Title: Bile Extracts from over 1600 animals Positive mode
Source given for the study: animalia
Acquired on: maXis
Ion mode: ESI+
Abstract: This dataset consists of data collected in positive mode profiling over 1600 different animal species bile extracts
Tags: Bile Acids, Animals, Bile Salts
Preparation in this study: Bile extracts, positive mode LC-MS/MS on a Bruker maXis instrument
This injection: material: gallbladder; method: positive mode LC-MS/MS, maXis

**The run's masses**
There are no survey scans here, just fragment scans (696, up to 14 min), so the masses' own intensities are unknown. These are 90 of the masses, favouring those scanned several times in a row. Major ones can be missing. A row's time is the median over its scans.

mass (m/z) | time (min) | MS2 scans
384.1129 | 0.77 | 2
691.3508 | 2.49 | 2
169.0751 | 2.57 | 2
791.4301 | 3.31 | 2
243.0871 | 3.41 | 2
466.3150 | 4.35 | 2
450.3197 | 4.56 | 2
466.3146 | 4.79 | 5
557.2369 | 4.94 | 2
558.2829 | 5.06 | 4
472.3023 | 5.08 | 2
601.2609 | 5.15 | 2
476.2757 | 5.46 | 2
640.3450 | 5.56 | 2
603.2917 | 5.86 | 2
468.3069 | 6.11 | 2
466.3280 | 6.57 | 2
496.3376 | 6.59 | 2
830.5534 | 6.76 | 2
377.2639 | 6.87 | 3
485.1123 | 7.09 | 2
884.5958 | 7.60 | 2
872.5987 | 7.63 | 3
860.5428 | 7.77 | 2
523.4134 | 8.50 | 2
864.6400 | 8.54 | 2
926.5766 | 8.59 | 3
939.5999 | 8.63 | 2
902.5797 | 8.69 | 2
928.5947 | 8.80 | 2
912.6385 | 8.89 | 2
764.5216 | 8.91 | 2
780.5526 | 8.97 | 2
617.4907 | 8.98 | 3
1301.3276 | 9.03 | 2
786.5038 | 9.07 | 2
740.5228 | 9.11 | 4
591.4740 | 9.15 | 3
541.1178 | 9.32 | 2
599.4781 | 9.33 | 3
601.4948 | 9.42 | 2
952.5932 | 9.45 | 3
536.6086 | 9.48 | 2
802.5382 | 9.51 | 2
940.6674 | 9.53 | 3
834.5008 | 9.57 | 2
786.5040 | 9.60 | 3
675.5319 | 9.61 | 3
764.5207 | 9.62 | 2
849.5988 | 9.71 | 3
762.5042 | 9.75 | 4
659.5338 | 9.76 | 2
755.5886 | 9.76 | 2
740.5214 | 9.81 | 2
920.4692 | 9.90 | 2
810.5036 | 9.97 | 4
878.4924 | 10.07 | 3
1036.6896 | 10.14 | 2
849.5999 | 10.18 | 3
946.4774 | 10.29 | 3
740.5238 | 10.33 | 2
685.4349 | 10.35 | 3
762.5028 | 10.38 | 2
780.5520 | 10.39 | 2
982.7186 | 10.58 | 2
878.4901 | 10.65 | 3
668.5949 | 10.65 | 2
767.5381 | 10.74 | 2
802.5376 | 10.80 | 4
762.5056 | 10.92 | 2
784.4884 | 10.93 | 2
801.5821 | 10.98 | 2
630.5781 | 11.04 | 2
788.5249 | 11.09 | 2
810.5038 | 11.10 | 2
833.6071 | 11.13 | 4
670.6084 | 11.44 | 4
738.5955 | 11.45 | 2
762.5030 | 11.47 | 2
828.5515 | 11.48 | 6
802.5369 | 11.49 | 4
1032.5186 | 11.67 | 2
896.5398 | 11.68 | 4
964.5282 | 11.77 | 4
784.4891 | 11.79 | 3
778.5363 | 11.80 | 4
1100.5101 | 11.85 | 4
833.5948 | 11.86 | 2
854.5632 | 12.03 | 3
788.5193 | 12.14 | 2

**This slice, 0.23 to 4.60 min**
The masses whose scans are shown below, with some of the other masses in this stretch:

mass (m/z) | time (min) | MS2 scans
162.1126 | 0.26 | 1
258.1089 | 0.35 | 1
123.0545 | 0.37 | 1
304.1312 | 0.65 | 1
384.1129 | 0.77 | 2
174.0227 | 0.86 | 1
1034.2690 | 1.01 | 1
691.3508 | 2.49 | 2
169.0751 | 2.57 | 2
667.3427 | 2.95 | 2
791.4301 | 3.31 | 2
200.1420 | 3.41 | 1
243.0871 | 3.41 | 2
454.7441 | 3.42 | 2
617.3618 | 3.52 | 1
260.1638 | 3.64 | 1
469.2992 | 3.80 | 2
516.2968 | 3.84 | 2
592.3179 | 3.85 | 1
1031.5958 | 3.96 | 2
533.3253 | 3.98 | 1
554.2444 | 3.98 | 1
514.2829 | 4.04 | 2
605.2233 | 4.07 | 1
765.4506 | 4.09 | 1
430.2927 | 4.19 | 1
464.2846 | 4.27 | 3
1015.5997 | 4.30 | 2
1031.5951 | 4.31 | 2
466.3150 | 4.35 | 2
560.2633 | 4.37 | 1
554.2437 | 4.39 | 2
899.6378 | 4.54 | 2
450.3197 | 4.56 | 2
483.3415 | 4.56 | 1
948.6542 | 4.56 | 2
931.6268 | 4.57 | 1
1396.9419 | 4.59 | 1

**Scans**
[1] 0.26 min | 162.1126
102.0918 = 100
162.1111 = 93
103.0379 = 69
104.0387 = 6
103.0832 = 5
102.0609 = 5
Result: Composition C7H16NO3+; not identified further. Confidence 1.00. Class: Organonitrogen compounds.
Peak formulas, by exact mass: 102.0918 C5H12NO+; 103.0379 C4H7O3+; 162.1111 C7H16NO3+ precursor

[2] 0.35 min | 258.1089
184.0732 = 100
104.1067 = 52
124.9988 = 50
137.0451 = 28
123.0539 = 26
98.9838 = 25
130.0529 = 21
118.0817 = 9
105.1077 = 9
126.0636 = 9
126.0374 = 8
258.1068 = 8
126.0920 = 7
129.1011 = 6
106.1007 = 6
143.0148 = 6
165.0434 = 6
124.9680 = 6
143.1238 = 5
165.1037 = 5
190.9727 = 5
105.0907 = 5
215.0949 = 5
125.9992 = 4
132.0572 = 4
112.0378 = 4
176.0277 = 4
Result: Composition C8H21NO6P+; not identified further. Confidence 1.00. Class: Glycerophospholipids.
Peak formulas, by exact mass: 98.9838 H4O4P+; 104.1067 C5H14NO+; 105.0907 C5H13O2+; 112.0378 C5H6NO2+; 124.9988 C2H6O4P+; 126.0920 C7H12NO+; 258.1068 C8H21NO6P+ precursor

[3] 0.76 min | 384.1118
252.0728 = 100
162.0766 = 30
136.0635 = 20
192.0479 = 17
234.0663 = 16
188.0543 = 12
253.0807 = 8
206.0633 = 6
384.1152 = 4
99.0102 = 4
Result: Putatively S-N6-succinyladenosine (C14H17N5O8, [M+H]+): O=C(O)CC(Nc1ncnc2c1ncn2C1OC(CO)C(O)C1O)C(=O)O. Belongs to Purine nucleosides.
Peak formulas, by exact mass: 252.0728 C9H10N5O4+ (*n1cnc2c(NC(CC(=O)O)C(=O)O)ncnc21); 384.1152 C14H18N5O8+ precursor

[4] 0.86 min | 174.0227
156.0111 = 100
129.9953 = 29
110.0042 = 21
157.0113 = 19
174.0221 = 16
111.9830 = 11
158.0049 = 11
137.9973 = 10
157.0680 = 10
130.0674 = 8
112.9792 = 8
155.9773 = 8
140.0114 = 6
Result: Ion formula probably C6H8NO3S+. Confidence 0.61.
Peak formulas, by exact mass: 110.0042 C5H4NS+; 111.9830 C4H2NOS+; 129.9953 C4H4NO2S+; 156.0111 C6H6NO2S+; 174.0221 C6H8NO3S+ precursor

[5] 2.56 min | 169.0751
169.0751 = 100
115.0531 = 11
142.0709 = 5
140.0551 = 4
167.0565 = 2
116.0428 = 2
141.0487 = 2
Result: Composition C11H9N2+; not identified further. This scan alone may not settle the call.

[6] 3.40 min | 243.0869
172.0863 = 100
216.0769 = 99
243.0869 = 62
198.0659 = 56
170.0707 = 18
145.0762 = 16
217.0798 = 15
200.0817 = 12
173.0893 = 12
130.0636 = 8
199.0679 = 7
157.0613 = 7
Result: [M+H]+, C12H10N4O2, Cc1cc2nc3[nH]c(=O)[nH]c(=O)c3nc2cc1C, lumichrome [level 2]. (Organoheterocyclic compounds > Pteridines and derivatives).
Peak formulas, by exact mass: 130.0636 C9H8N+; 145.0762 C9H9N2+; 170.0707 C10H8N3+; 172.0863 C10H10N3+; 198.0659 C11H8N3O+; 200.0817 C11H10N3O+; 216.0769 C11H10N3O2+; 243.0869 C12H11N4O2+ precursor

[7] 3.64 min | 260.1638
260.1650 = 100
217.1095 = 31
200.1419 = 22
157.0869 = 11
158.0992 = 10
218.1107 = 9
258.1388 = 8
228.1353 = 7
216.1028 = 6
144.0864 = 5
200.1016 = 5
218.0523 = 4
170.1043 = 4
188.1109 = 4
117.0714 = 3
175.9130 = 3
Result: Ion formula probably C16H22NO2+. Confidence 0.64.
Peak formulas, by exact mass: 200.1419 C14H18N+; 216.1028 C13H14NO2+; 228.1353 C15H18NO+; 260.1650 C16H22NO2+ precursor

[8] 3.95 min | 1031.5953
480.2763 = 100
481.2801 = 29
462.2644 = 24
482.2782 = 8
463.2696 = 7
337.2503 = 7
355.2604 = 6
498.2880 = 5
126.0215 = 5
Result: Composition C52H91N2O14S2+; not identified further. Confidence 1.00. Class: Steroids and steroid derivatives.
Peak formulas, by exact mass: 126.0215 C2H8NO3S+

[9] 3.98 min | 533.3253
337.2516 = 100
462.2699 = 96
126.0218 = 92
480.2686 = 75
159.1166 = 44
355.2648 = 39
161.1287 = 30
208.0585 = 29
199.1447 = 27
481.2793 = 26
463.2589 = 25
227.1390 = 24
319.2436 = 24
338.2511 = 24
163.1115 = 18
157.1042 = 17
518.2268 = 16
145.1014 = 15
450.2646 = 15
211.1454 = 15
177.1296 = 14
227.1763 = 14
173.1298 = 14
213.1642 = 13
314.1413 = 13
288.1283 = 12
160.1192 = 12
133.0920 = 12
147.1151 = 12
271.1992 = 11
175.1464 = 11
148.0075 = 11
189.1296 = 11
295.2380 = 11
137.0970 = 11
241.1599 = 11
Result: Tentatively taurohyocholic acid, CC(CCC(=O)NCCS(=O)(=O)O)C1CCC2C3C(O)C(O)C4CC(O)CCC4(C)C3CCC12C (C26H45NO7S, [M+NH4]+). Confidence 0.65. Class: Steroids and steroid derivatives.
Peak formulas, by exact mass: 126.0218 C2H8NO3S+; 137.0970 C9H13O+; 145.1014 C11H13+; 147.1151 C11H15+; 148.0075 C4H6NO3S+; 157.1042 C9H17S+; 159.1166 C12H15+; 161.1287 C7H17N2O2+; 163.1115 C11H15O+; 173.1298 C8H17N2O2+; 175.1464 C13H19+; 177.1296 C9H21OS+; 189.1296 C10H21OS+; 199.1447 C10H19N2O2+; 208.0585 C10H10NO4+; 227.1390 C11H19N2O3+; 271.1992 C14H27N2O3+; 295.2380 C17H31N2O2+; 314.1413 C15H24NO4S+; 450.2646 C25H40NO4S+; 462.2699 C26H40NO4S+; 463.2589 C25H39N2O4S+
Structure candidates for C26H45NO7S [M+NH4]+, most likely first: taurohyocholic acid, CC(CCC(=O)NCCS(=O)(=O)O)C1CCC2C3C(O)C(O)C4CC(O)CCC4(C)C3CCC12C 0.65; CC(CCC(=O)NCCS(=O)(=O)O)C1CCC2C3(O)CCC4CC(O)CCC4(C)C3CC(O)C12C 0.05; other 0.30

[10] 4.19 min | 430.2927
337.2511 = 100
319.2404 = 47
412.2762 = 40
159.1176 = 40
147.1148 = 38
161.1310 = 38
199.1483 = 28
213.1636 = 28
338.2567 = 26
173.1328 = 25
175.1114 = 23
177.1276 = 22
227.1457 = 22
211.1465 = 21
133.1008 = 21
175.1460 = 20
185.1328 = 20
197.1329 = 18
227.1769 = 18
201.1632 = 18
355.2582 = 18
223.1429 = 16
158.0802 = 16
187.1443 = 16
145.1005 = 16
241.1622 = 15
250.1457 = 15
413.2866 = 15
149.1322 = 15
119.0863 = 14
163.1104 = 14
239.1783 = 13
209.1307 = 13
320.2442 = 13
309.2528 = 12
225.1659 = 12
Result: [M+H-2H2O]+ of glycohyocholic acid (C26H43NO6); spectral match. CC(CCC(=O)NCC(=O)O)C1CCC2C3C(O)C(O)C4CC(O)CCC4(C)C3CCC12C. (Lipids and lipid-like molecules / Steroids and steroid derivatives).
Peak formulas, by exact mass: 119.0863 C9H11+; 133.1008 C10H13+; 145.1005 C11H13+; 147.1148 C11H15+; 149.1322 C11H17+; 158.0802 C7H12NO3+ (*C(C)CCC(=O)NCC(=O)O); 159.1176 C12H15+; 161.1310 C12H17+; 163.1104 C11H15O+; 173.1328 C13H17+; 175.1114 C12H15O+; 175.1460 C13H19+; 177.1276 C12H17O+; 185.1328 C14H17+; 197.1329 C15H17+; 199.1483 C15H19+; 201.1632 C15H21+; 209.1307 C16H17+; 211.1465 C16H19+; 213.1636 C16H21+; 227.1769 C17H23+; 239.1783 C18H23+; 319.2404 C24H31+; 337.2511 C24H33O+; 355.2582 C24H35O2+

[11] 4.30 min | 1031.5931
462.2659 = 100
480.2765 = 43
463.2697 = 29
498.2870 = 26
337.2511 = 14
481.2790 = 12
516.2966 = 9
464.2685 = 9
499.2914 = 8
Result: Composition C52H91N2O14S2+; not identified further. Confidence 1.00. Class: Steroids and steroid derivatives.

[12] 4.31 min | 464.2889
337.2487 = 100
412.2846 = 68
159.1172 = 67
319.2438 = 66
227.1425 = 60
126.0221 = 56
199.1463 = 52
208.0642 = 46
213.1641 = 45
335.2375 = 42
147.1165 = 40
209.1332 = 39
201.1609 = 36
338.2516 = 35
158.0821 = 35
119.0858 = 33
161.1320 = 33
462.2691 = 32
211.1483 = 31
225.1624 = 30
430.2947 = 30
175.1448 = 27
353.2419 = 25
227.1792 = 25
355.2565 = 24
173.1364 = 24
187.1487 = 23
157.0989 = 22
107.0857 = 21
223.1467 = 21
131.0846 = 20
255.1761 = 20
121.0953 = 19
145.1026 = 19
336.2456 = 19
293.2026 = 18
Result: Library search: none. Formula candidates: C28H38N3O3+ 0.34. Low-mass fragments fit 121.0953 C4H13N2O2+, 107.0857 C8H11+.

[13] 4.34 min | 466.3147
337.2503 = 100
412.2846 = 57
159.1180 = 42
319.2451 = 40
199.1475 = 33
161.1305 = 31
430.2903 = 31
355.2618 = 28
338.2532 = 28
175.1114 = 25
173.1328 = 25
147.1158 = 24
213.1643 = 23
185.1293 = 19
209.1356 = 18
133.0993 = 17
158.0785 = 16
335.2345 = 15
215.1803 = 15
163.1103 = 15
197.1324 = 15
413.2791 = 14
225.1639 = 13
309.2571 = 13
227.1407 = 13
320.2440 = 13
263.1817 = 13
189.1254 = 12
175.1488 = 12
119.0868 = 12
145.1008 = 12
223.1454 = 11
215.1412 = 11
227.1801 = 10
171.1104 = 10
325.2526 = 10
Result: [M+H]+ of C26H43NO6. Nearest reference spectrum glycohyocholic acid, CC(CCC(=O)NCC(=O)O)C1CCC2C3C(O)C(O)C4CC(O)CCC4(C)C3CCC12C; the fit is partial, so an isomer is as likely. Compound class: Lipids and lipid-like molecules / Steroids and steroid derivatives.
Peak formulas, by exact mass: 133.0993 C10H13+; 145.1008 C11H13+; 147.1158 C11H15+; 159.1180 C12H15+; 161.1305 C12H17+; 163.1103 C11H15O+; 173.1328 C13H17+; 175.1114 C12H15O+; 175.1488 C13H19+; 189.1254 C13H17O+; 197.1324 C15H17+; 199.1475 C15H19+; 209.1356 C9H21O5+; 213.1643 C16H21+; 215.1803 C16H23+; 223.1454 C17H19+; 225.1639 C17H21+; 227.1407 C16H19O+; 227.1801 C17H23+; 309.2571 C23H33+; 319.2451 C17H35O5+; 320.2440 C16H34NO5+; 337.2503 C24H33O+; 355.2618 C24H35O2+; 412.2846 C26H38NO3+; 430.2903 C26H40NO4+

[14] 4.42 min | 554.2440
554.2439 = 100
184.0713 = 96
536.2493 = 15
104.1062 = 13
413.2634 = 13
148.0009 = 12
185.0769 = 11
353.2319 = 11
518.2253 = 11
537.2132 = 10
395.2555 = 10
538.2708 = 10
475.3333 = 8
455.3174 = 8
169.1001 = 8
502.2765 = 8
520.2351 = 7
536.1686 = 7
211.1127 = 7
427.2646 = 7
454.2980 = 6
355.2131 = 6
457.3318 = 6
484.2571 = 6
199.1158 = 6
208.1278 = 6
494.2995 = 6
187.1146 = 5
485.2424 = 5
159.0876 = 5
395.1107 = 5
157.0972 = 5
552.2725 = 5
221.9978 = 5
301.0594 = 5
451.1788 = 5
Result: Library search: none. Formula: undetermined. Losses from the precursor: NH3 to 537.2132, 2 H2O to 518.2253. Low-mass fragments fit 104.1062 C5H14NO+.

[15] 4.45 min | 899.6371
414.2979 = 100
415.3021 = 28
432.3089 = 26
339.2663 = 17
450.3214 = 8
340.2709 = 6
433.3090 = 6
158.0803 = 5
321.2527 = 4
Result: Composition C52H87N2O10+; not identified further. Confidence 1.00. Class: Steroids and steroid derivatives.
Peak formulas, by exact mass: 158.0803 C7H12NO3+; 321.2527 C19H33N2O2+; 414.2979 C26H40NO3+; 432.3089 C26H42NO4+; 450.3214 C26H44NO5+

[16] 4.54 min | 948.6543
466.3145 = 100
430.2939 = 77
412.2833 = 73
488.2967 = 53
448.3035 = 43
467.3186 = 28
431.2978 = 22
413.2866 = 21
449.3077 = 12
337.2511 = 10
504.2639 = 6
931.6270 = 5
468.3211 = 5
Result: Ion formula probably C52H90N3O12+. Another ion of the same compound would help confirm this. Confidence 0.58.
Peak formulas, by exact mass: 931.6270 C52H87N2O12+

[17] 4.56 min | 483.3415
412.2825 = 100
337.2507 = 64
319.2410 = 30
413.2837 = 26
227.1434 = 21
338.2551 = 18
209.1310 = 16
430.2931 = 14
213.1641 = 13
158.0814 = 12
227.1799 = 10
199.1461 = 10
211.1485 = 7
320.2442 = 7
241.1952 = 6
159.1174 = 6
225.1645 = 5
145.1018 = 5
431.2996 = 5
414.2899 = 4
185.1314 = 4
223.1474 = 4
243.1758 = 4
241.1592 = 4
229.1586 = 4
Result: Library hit: glycocholic acid; C26H43NO6; [M+NH4]+; OC1CC2CC(O)CCC2(C)C2CC(O)C3(C)C(C(C)CCC(=O)NCC(=O)O)CCC3C12. Compound class: Steroids and steroid derivatives.
Peak formulas, by exact mass: 145.1018 C11H13+; 158.0814 C7H12NO3+ (*C(C)CCC(=O)NCC(=O)O); 159.1174 C12H15+; 185.1314 C14H17+; 199.1461 C15H19+; 209.1310 C16H17+; 211.1485 C16H19+; 213.1641 C16H21+; 223.1474 C17H19+; 225.1645 C17H21+; 227.1434 C16H19O+; 227.1799 C17H23+; 229.1586 C16H21O+; 241.1592 C17H21O+; 241.1952 C18H25+; 243.1758 C17H23O+; 319.2410 C24H31+; 412.2825 C26H38NO3+; 430.2931 C26H40NO4+

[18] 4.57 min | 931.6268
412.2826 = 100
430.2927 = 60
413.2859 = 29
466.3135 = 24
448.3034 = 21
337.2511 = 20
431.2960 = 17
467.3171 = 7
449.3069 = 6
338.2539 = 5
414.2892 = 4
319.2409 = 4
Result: Appears at about the same time as scan 17, and together they fit one molecule, C26H43NO6, as [M+NH4]+ there and [2M+H]+ here. So this ion is probably C52H87N2O12+.
Peak formulas, by exact mass: 319.2409 C24H31+; 412.2826 C26H38NO3+; 430.2927 C26H40NO4+

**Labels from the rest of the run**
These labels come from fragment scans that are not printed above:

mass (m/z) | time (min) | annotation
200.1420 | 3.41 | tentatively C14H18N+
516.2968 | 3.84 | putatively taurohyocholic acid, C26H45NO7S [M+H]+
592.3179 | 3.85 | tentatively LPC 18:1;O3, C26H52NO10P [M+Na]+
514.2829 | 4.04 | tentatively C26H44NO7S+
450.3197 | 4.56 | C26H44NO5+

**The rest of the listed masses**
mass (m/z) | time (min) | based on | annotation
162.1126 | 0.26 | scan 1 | C7H16NO3+
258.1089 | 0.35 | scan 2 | C8H21NO6P+
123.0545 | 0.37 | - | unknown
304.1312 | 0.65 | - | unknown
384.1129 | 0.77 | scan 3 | putatively S-N6-succinyladenosine, C14H17N5O8 [M+H]+
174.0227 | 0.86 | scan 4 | tentatively C6H8NO3S+
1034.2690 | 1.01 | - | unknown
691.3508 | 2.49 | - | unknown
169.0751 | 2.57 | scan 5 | probably C11H9N2+
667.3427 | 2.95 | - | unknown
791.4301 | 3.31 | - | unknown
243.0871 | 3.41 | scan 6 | putatively lumichrome, C12H10N4O2 [M+H]+
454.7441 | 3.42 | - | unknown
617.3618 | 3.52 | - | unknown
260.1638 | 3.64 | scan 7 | tentatively C16H22NO2+
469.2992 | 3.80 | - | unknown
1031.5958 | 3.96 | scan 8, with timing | probably [2M+H]+ of the molecule that gives 533.3253 (tentatively taurohyocholic acid)
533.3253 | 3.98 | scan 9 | tentatively taurohyocholic acid, C26H45NO7S [M+NH4]+
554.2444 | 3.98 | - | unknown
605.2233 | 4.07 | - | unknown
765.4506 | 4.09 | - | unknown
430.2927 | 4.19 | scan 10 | putatively glycohyocholic acid, C26H43NO6 [M+H-2H2O]+
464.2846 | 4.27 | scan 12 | unknown
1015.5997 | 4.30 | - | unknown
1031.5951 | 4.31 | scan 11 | C52H91N2O14S2+
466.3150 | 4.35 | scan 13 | tentatively glycohyocholic acid or an isomer, C26H43NO6 [M+H]+
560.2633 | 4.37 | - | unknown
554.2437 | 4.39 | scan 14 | unknown
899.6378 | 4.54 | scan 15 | C52H87N2O10+
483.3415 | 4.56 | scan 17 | putatively glycocholic acid, C26H43NO6 [M+NH4]+
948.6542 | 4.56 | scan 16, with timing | probably [2M+NH4]+ of the molecule that gives 483.3415 (putatively glycocholic acid)
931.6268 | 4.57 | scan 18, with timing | probably [2M+H]+ of the molecule that gives 483.3415 (putatively glycocholic acid)
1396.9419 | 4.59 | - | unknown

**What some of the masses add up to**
- At 3.98 min, 2 masses probably come from one molecule, tentatively taurohyocholic acid (C26H45NO7S): 533.3253 [M+NH4]+ and 1031.5958 [2M+H]+.
- At 4.56 min, 3 masses probably come from one molecule, putatively glycocholic acid (C26H43NO6): 483.3415 [M+NH4]+, 931.6268 [2M+H]+ and 948.6542 [2M+NH4]+.